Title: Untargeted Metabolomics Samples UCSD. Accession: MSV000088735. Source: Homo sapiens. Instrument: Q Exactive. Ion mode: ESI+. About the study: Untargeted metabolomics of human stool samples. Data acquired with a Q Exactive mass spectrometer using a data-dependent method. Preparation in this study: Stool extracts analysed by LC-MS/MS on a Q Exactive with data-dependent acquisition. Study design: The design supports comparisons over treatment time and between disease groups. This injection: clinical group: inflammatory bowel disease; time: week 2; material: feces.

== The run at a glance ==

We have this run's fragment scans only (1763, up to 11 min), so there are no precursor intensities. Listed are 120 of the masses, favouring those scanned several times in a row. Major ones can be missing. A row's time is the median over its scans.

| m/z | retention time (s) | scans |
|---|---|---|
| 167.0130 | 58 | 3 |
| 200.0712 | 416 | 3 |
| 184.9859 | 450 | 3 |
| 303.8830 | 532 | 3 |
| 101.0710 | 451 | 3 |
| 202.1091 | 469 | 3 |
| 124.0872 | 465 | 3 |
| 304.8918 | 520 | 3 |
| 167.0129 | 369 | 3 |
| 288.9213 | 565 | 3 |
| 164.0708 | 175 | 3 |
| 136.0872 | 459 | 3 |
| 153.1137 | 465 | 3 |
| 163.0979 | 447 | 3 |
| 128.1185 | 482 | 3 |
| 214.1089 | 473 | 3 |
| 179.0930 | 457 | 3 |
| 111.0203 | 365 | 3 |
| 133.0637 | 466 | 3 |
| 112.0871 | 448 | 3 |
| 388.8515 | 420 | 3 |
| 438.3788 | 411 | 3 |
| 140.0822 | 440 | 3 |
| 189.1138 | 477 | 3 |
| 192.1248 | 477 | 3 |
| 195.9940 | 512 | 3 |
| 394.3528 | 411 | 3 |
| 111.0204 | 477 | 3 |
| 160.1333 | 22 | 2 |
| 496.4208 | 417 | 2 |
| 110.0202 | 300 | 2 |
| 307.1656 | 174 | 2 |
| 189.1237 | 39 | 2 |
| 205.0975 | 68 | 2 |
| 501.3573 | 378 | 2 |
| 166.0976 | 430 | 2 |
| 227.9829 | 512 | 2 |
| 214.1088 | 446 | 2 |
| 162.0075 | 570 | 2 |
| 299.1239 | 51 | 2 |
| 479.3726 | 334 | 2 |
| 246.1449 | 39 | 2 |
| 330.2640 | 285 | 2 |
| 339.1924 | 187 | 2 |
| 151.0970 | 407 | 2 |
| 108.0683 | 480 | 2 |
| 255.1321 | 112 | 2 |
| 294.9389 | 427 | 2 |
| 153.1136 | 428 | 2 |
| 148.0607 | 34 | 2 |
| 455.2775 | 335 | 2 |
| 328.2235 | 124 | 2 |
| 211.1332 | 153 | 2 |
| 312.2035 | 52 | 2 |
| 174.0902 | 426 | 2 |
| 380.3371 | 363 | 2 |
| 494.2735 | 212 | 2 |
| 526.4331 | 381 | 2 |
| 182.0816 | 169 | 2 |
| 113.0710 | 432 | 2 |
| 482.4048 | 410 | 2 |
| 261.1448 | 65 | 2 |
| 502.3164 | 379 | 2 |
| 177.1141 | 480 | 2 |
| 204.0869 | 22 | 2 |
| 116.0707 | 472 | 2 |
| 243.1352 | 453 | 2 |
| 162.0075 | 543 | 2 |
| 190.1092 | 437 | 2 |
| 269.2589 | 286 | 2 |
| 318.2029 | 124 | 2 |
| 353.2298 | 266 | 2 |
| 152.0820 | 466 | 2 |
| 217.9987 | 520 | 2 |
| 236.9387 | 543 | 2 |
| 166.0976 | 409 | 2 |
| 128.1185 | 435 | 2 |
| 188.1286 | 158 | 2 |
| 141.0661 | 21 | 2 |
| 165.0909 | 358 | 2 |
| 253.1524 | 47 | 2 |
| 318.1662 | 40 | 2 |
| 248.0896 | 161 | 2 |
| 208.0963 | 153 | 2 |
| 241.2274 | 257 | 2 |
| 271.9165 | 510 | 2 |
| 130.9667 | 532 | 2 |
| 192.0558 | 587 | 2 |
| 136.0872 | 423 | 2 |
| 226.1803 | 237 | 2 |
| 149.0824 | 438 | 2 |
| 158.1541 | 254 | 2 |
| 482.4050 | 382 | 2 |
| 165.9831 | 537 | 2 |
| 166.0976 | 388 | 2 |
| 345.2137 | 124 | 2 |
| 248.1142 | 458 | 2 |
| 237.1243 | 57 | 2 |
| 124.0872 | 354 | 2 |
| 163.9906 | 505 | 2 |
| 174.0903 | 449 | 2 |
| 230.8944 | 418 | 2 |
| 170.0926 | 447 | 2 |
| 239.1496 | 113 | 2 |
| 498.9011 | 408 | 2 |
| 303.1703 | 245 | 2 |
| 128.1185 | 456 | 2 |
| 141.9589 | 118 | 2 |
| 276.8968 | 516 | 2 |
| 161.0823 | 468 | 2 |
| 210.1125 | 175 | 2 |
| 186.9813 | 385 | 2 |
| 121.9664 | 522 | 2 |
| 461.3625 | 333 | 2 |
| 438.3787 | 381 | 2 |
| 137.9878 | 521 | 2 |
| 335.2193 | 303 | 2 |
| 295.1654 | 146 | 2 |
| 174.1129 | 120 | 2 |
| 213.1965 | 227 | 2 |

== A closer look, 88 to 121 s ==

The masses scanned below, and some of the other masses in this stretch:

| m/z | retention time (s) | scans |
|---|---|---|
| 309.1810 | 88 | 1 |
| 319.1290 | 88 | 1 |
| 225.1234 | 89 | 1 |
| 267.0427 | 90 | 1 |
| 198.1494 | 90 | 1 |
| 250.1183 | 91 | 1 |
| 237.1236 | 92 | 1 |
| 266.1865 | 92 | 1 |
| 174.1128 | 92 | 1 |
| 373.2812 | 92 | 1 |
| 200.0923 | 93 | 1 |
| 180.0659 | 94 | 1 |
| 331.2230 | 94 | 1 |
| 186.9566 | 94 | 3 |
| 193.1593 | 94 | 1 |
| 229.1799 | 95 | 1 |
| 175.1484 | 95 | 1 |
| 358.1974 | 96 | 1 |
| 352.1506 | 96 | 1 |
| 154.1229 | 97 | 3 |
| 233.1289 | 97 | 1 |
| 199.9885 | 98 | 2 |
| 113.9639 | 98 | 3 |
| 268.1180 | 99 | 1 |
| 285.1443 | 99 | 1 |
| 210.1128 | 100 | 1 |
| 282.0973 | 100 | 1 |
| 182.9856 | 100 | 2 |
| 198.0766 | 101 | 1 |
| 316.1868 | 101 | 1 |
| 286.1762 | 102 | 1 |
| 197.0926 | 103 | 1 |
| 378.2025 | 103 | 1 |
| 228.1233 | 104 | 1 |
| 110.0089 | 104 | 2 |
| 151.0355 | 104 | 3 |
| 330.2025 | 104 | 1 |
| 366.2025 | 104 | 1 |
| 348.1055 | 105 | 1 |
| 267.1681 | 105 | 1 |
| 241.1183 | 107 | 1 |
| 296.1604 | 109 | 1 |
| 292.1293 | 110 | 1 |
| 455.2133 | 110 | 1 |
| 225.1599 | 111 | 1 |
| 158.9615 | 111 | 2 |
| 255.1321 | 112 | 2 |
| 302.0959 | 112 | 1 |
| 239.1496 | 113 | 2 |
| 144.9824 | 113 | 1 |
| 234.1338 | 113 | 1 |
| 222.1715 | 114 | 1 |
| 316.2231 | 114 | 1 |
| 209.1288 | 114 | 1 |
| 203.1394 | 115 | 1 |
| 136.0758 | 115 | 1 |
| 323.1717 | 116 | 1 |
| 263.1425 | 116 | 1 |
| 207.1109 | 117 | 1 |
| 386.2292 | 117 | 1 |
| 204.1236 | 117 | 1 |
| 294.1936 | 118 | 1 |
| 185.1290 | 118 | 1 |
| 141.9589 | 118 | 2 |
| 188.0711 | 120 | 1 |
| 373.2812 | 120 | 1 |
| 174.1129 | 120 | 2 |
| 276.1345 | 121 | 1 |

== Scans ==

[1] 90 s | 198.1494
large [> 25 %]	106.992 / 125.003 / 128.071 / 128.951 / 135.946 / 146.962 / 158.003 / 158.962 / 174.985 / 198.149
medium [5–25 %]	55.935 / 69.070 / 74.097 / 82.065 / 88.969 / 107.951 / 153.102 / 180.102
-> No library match. Formula: undetermined. By mass alone: 153.102 C8H13N2O+, 128.071 C6H10NO2+, 82.065 C5H8N+, 74.097 C4H12N+, 69.070 C5H9+.

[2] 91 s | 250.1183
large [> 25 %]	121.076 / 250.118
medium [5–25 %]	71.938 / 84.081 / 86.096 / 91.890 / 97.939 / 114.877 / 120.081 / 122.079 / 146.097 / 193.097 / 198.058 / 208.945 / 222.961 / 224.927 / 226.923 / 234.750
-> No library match. Formula: undetermined. Mass differences fit C5H7NO3 to 121.076. By mass alone: 146.097 C10H12N+, 121.076 C7H9N2+, 120.081 C8H10N+, 86.096 C5H12N+, 84.081 C5H10N+.

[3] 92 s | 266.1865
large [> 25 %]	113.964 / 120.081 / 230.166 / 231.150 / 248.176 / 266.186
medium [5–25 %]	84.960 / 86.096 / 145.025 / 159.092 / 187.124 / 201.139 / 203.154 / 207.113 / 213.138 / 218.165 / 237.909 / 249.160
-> Best ion formula, uncertain: C14H24N3O2+. Estimated probability 0.63.
Peak formulas, by exact mass: 266.186 = precursor | 249.160 = C14H21N2O2+ loss of NH3 | 248.176 = C14H22N3O+ loss of H2O | 231.150 = C14H19N2O+ loss of H2O + NH3 | 230.166 = C14H20N3+ loss of 2 H2O | 218.165 = C13H20N3+ loss of CH4O2 | 213.138 = C14H17N2+ loss of 2 H2O + NH3 | 207.113 = C11H15N2O2+ loss of C3H9N | 203.154 = C13H19N2+ loss of CH5NO2 | 201.139 = C13H17N2+ | 187.124 = C12H15N2+ | 120.081 = C8H10N+ | 86.096 = C5H12N+

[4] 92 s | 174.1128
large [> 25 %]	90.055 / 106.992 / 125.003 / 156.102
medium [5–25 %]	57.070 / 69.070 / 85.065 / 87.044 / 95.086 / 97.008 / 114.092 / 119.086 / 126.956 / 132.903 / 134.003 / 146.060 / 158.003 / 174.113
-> Ion C8H16NO3+, likely [M+H]+ of C8H15NO3; structure open. Estimated probability 0.75.
Peak formulas, by exact mass: 174.113 = precursor | 156.102 = C8H14NO2+ loss of H2O | 114.092 = C6H12NO+ loss of C2H4O2 | 95.086 = C7H11+ loss of CH5NO3 | 90.055 = C3H8NO2+ loss of C5H8O | 87.044 = C4H7O2+ loss of C4H9NO | 85.065 = C5H9O+ loss of C3H7NO2 | 69.070 = C5H9+ | 57.070 = C4H9+

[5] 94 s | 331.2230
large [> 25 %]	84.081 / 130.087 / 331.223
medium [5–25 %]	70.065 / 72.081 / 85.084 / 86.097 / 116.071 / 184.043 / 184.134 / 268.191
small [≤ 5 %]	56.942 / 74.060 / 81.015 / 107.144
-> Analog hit: Lys-C8:0 | CCCCCCCC(=O)NC(CCCCN)C(=O)O | [M+H]+ | delta +58.0055 | +C2H2O2. 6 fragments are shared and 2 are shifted. That gives C16H30N2O5 ([M+H]+). The scaffold is a hypothesis.
Peak formulas, by exact mass: 331.223 = precursor | 268.191 = C15H26NO3+ loss of CH5NO2 | 184.134 = C10H18NO2+ | 130.087 = C6H12NO2+ | 116.071 = C5H10NO2+ | 86.097 = C5H12N+ | 84.081 = C5H10N+ | 72.081 = C4H10N+ | 70.065 = C4H8N+

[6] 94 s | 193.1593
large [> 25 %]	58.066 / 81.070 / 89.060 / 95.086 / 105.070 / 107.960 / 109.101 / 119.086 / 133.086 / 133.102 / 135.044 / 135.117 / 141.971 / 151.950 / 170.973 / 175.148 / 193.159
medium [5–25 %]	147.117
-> Ion formula C13H21O+; adduct and structure open. Possibly formed in the source.

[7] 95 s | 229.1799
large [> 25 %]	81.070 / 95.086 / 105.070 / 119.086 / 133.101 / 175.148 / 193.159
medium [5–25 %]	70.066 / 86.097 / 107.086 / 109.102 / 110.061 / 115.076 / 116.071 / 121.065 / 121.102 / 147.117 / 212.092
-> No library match. Formula: undetermined. Mass differences fit 2 H2O to 193.159, 3 H2O to 175.148. By mass alone: 115.076 C6H11O2+, 109.102 C8H13+, 95.086 C7H11+, 81.070 C6H9+.

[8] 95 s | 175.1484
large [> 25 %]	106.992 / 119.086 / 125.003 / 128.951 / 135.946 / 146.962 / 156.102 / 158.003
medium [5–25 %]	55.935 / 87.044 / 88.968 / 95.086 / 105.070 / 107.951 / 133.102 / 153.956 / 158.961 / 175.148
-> Ion formula C13H19+; adduct and structure open. Possibly formed in the source. Some main peaks are unassigned, so the spectrum may be mixed.

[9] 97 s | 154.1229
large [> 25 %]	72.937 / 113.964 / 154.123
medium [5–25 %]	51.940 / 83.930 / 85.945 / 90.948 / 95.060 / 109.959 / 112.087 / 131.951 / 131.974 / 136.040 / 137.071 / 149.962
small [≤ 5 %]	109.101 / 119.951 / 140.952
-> Best ion formula, uncertain: C9H16NO+. Some main peaks are unassigned, so the spectrum may be mixed.

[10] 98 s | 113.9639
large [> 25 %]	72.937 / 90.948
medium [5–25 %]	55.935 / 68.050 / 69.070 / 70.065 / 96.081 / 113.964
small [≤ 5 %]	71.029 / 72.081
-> Probably not a sample metabolite as such: iron adduct ion, FeC2H4NO+. Estimated probability 0.97.

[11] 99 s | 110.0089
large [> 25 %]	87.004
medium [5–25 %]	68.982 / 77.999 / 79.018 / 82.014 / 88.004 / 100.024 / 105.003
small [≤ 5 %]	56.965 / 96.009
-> Probably not a sample metabolite as such: magnesium adduct ion, MgC3H4NO2+. Estimated probability 0.94.

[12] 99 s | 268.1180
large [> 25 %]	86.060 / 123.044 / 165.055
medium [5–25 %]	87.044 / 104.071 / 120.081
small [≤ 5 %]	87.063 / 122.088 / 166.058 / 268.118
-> Ion C13H18NO5+, likely [M+H]+ of C13H17NO5; structure open. Estimated probability 1.00. Class: Carboxylic acids and derivatives.
Possible structures for C13H17NO5 [M+H]+ (probability): O=C(O)CCCNC(=O)CCc1ccc(O)c(O)c1 (in silico), p=22% | other, p=78%
Peak formulas, by exact mass: 268.118 = precursor | 165.055 = C9H9O3+ | 123.044 = C7H7O2+ | 120.081 = C8H10N+ | 104.071 = C4H10NO2+ | 87.044 = C4H7O2+ | 86.060 = C4H8NO+

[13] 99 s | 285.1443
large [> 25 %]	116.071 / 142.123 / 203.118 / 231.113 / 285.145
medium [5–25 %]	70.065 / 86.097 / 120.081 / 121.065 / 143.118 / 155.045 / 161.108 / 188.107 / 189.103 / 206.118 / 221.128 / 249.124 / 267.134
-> Ion C13H21N2O5+, likely [M+H]+ of C13H20N2O5; structure open. Estimated probability 0.81.
Peak formulas, by exact mass: 285.145 = precursor | 267.134 = C13H19N2O4+ loss of H2O | 249.124 = C13H17N2O3+ loss of 2 H2O | 231.113 = C13H15N2O2+ loss of 3 H2O | 221.128 = C12H17N2O2+ loss of CH2O2 + H2O | 206.118 = C12H16NO2+ loss of CH5NO3 | 203.118 = C12H15N2O+ | 189.103 = C11H13N2O+ | 188.107 = C12H14NO+ | 161.108 = C10H13N2+ | 155.045 = C6H7N2O3+ | 143.118 = C7H15N2O+ | 142.123 = C8H16NO+ | 121.065 = C8H9O+ | 120.081 = C8H10N+ | 116.071 = C5H10NO2+ | 86.097 = C5H12N+ | 70.065 = C4H8N+

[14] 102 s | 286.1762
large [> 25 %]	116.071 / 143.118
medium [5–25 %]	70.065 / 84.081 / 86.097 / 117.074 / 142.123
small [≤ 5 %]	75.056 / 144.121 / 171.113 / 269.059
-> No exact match. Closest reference: Valylproline, CC(C)C(N)C(=O)N1CCCC1C(=O)O ([M+H]+ 215.1390), shifted by +71.0371 (+C3H5NO). 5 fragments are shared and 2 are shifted. Likely C13H23N3O4, observed as [M+H]+. The link is tentative.
Peak formulas, by exact mass: 143.118 = C7H15N2O+ | 116.071 = C5H10NO2+ | 86.097 = C5H12N+ | 84.081 = C5H10N+ | 70.065 = C4H8N+

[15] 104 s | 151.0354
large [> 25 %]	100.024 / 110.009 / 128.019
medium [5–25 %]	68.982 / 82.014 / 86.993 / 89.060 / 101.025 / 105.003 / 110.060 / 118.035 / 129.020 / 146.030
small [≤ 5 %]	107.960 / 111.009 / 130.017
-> Probably not a sample metabolite as such: magnesium adduct ion, MgC5H7N2O2+. Estimated probability 0.79.

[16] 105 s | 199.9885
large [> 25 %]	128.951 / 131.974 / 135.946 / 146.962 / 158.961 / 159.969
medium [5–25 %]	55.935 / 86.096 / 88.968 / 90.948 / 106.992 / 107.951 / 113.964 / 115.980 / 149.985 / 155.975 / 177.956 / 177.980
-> Likely inorganic or metal-containing ion. Estimated probability 0.80.

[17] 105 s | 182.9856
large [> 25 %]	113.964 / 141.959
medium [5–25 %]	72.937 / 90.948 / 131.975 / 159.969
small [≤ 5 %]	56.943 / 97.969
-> Likely inorganic or metal-containing ion. Estimated probability 0.80.

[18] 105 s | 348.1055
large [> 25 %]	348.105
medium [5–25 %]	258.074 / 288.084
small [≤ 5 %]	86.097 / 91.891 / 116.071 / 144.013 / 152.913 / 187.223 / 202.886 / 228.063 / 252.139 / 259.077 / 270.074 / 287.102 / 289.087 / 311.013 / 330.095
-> Ion C15H19NNaO7+, likely [M+Na]+ of C15H19NO7; structure open. Estimated probability 0.89.
Peak formulas, by exact mass: 348.105 = precursor | 330.095 = C15H17NNaO6+ loss of H2O | 288.084 = C13H15NNaO5+ loss of C2H4O2 | 270.074 = C13H13NNaO4+ loss of C2H6O3 | 258.074 = C12H13NNaO4+ loss of C3H6O3 | 228.063 = C11H11NNaO3+ | 116.071 = C5H10NO2+ | 86.097 = C5H12N+

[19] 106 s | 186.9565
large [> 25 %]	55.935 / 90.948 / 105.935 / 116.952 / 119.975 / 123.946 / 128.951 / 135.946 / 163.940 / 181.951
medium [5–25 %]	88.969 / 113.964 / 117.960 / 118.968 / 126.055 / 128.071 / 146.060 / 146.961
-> Likely inorganic or metal-containing ion. Estimated probability 0.80.

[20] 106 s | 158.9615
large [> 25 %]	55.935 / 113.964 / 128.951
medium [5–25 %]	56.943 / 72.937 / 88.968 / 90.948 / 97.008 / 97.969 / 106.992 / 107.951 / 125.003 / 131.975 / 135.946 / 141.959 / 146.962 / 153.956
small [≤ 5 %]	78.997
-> Likely salt cluster ion. Estimated probability 0.80.

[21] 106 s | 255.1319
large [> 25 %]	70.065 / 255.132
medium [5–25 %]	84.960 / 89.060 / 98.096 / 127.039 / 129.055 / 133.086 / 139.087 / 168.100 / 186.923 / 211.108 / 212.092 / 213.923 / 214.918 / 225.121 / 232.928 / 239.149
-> Ion C10H20N2NaO4+, likely [M+Na]+ of C10H20N2O4; structure open. Estimated probability 0.77. Class: Carboxylic acids and derivatives. This scan alone may not settle the call.
Peak formulas, by exact mass: 255.132 = precursor | 225.121 = C9H18N2NaO3+ loss of CH2O | 168.100 = C7H15NNaO2+ loss of C3H5NO2 | 139.087 = C7H11N2O+ | 133.086 = C6H13O3+ | 129.055 = C6H9O3+ | 127.039 = C6H7O3+ | 98.096 = C6H12N+ | 89.060 = C4H9O2+ | 70.065 = C4H8N+

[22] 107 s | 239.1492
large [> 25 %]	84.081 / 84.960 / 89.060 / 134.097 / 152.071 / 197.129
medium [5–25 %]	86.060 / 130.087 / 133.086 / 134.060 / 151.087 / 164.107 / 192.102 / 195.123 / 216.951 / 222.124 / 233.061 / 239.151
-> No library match. Formula: undetermined. By mass alone: 164.107 C10H14NO+, 152.071 C8H10NO2+, 151.087 C8H11N2O+, 134.097 C9H12N+, 133.086 C6H13O3+, 130.087 C6H12NO2+, 89.060 C4H9O2+, 86.060 C4H8NO+, 84.081 C5H10N+. Possible markers: 133.086 (polyethylene glycol unit), 89.060 (polyethylene glycol unit), 84.081 (lysine or pipecolate immonium).

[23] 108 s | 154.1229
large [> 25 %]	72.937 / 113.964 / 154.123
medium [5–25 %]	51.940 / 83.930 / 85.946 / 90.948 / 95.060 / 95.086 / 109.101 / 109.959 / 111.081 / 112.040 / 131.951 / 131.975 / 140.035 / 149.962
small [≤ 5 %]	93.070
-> Ion formula C9H16NO+; adduct and structure open. This scan alone may not settle the call. Some main peaks are unassigned, so the spectrum may be mixed.

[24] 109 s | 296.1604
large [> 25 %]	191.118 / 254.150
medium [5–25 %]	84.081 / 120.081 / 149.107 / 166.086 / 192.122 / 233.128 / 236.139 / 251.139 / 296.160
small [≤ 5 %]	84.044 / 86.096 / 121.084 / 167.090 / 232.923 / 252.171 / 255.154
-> Best ion formula, uncertain: C14H22N3O4+. Estimated probability 0.66.
Possible structures for C14H18N2O4 [M+NH4]+ (probability): 2-(2-acetamidopropanoylamino)-3-phenylpropanoic acid, CC(=O)NC(C)C(=O)NC(Cc1ccccc1)C(=O)O, p=15% | other, p=85%
Peak formulas, by exact mass: 296.160 = precursor | 254.150 = C12H20N3O3+ loss of C2H2O | 251.139 = C13H19N2O3+ loss of CH3NO | 236.139 = C12H18N3O2+ loss of C2H4O2 | 233.128 = C13H17N2O2+ loss of CH5NO2 | 191.118 = C11H15N2O+ | 166.086 = C9H12NO2+ | 149.107 = C9H13N2+ | 120.081 = C8H10N+ | 86.096 = C5H12N+ | 84.081 = C5H10N+

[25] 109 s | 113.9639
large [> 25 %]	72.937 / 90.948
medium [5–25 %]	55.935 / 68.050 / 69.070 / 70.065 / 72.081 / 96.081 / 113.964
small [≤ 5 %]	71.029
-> Probably not a sample metabolite as such: iron adduct ion, FeC2H4NO+. Estimated probability 0.97.

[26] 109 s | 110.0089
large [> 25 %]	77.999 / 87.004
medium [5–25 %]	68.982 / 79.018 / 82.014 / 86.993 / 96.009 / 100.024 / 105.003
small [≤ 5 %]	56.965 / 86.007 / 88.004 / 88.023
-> Probably not a sample metabolite as such: magnesium adduct ion, MgC3H4NO2+. Estimated probability 0.94.

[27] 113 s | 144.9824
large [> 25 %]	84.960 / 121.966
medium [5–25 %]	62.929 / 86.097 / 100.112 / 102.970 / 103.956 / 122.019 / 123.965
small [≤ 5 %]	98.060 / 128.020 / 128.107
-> Likely inorganic or metal-containing ion. Estimated probability 0.80.

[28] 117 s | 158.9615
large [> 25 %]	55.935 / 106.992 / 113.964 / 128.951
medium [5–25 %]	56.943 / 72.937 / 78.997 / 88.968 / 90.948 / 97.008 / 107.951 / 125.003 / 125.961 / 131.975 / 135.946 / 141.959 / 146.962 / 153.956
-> Likely salt cluster ion. Estimated probability 0.80.

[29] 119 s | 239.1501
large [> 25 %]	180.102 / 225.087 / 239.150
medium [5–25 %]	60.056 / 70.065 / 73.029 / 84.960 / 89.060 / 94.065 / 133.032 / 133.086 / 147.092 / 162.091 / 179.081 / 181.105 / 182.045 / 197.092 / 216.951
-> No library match. Formula: undetermined. By mass alone: 147.092 C9H11N2+, 133.086 C6H13O3+, 94.065 C6H8N+, 89.060 C4H9O2+, 70.065 C4H8N+. Possible markers: 89.060 (polyethylene glycol unit), 70.065 (proline immonium).

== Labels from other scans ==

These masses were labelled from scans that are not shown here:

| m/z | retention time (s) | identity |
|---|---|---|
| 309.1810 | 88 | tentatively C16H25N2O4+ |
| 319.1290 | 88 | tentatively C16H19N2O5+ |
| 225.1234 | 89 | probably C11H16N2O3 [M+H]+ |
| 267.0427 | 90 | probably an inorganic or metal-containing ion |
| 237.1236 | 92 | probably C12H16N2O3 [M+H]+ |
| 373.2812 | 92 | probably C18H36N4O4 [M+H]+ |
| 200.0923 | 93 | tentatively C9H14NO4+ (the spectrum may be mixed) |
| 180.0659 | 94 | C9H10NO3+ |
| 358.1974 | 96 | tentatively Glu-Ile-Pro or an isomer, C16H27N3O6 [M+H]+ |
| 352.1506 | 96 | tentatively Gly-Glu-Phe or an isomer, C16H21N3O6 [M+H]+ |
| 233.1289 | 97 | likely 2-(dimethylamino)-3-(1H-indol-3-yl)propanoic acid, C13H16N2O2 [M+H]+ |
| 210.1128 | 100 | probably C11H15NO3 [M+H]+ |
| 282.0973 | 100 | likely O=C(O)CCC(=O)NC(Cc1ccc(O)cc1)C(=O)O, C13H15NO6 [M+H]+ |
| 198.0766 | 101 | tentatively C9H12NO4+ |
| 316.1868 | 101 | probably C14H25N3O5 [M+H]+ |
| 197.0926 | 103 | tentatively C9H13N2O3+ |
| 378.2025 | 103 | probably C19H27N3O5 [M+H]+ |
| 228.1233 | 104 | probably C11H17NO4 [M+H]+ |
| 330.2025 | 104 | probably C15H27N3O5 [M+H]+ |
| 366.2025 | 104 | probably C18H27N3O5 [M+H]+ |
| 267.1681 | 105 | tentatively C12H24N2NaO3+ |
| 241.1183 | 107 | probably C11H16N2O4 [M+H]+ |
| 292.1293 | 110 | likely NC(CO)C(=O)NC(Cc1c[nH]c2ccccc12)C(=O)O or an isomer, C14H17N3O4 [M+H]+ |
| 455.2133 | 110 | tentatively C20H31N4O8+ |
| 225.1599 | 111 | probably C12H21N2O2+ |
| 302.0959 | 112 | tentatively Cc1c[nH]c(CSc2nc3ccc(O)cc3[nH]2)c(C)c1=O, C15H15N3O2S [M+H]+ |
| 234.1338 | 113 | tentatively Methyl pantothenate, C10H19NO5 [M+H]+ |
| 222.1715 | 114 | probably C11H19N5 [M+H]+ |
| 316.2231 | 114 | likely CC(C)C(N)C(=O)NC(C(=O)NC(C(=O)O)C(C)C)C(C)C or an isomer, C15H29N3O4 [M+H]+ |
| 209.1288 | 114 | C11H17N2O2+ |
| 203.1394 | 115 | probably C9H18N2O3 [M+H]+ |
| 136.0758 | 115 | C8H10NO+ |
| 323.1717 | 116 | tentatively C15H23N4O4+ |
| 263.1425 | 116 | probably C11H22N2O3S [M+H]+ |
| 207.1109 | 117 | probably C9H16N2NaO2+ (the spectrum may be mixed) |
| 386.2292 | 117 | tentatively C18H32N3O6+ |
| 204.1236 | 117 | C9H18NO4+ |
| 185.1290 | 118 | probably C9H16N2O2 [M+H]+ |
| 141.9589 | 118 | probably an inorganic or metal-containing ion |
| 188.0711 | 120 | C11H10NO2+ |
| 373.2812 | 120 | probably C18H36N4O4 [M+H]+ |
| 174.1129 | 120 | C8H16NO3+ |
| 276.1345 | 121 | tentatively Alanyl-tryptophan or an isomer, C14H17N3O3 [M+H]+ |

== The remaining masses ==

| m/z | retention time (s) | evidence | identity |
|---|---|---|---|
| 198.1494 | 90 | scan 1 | unknown |
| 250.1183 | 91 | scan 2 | unknown |
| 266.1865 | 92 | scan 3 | tentatively C14H24N3O2+ |
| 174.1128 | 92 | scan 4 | probably C8H15NO3 [M+H]+ |
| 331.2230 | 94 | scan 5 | probably C16H30N2O5 [M+H]+ |
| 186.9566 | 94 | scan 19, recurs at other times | probably an inorganic or metal-containing ion (perhaps background, or a peak's tail) |
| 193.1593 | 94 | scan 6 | probably C13H21O+ |
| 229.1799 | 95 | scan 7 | unknown |
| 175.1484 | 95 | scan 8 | probably C13H19+ (the spectrum may be mixed) |
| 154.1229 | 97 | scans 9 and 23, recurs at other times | tentatively C9H16NO+ (the spectrum may be mixed) (perhaps background, or a peak's tail) |
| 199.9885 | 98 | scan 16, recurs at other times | probably an inorganic or metal-containing ion (perhaps background, or a peak's tail) |
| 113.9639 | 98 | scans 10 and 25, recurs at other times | probably an iron adduct ion (perhaps background, or a peak's tail) |
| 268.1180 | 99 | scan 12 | probably C13H17NO5 [M+H]+ |
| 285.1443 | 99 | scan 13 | probably C13H20N2O5 [M+H]+ |
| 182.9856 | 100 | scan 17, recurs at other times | probably an inorganic or metal-containing ion (perhaps background, or a peak's tail) |
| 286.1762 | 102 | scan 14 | probably C13H23N3O4 [M+H]+ |
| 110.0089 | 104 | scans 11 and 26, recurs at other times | probably a magnesium adduct ion (perhaps background, or a peak's tail) |
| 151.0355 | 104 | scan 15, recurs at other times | probably a magnesium adduct ion (perhaps background, or a peak's tail) |
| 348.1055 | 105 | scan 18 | probably C15H19NO7 [M+Na]+ |
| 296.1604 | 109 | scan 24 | tentatively C14H22N3O4+ |
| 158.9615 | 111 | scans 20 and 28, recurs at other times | probably a salt cluster ion (perhaps background, or a peak's tail) |
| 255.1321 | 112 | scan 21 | probably C10H20N2O4 [M+Na]+ |
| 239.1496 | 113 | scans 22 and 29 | unknown |
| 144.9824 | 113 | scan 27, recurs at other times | probably an inorganic or metal-containing ion (perhaps background, or a peak's tail) |
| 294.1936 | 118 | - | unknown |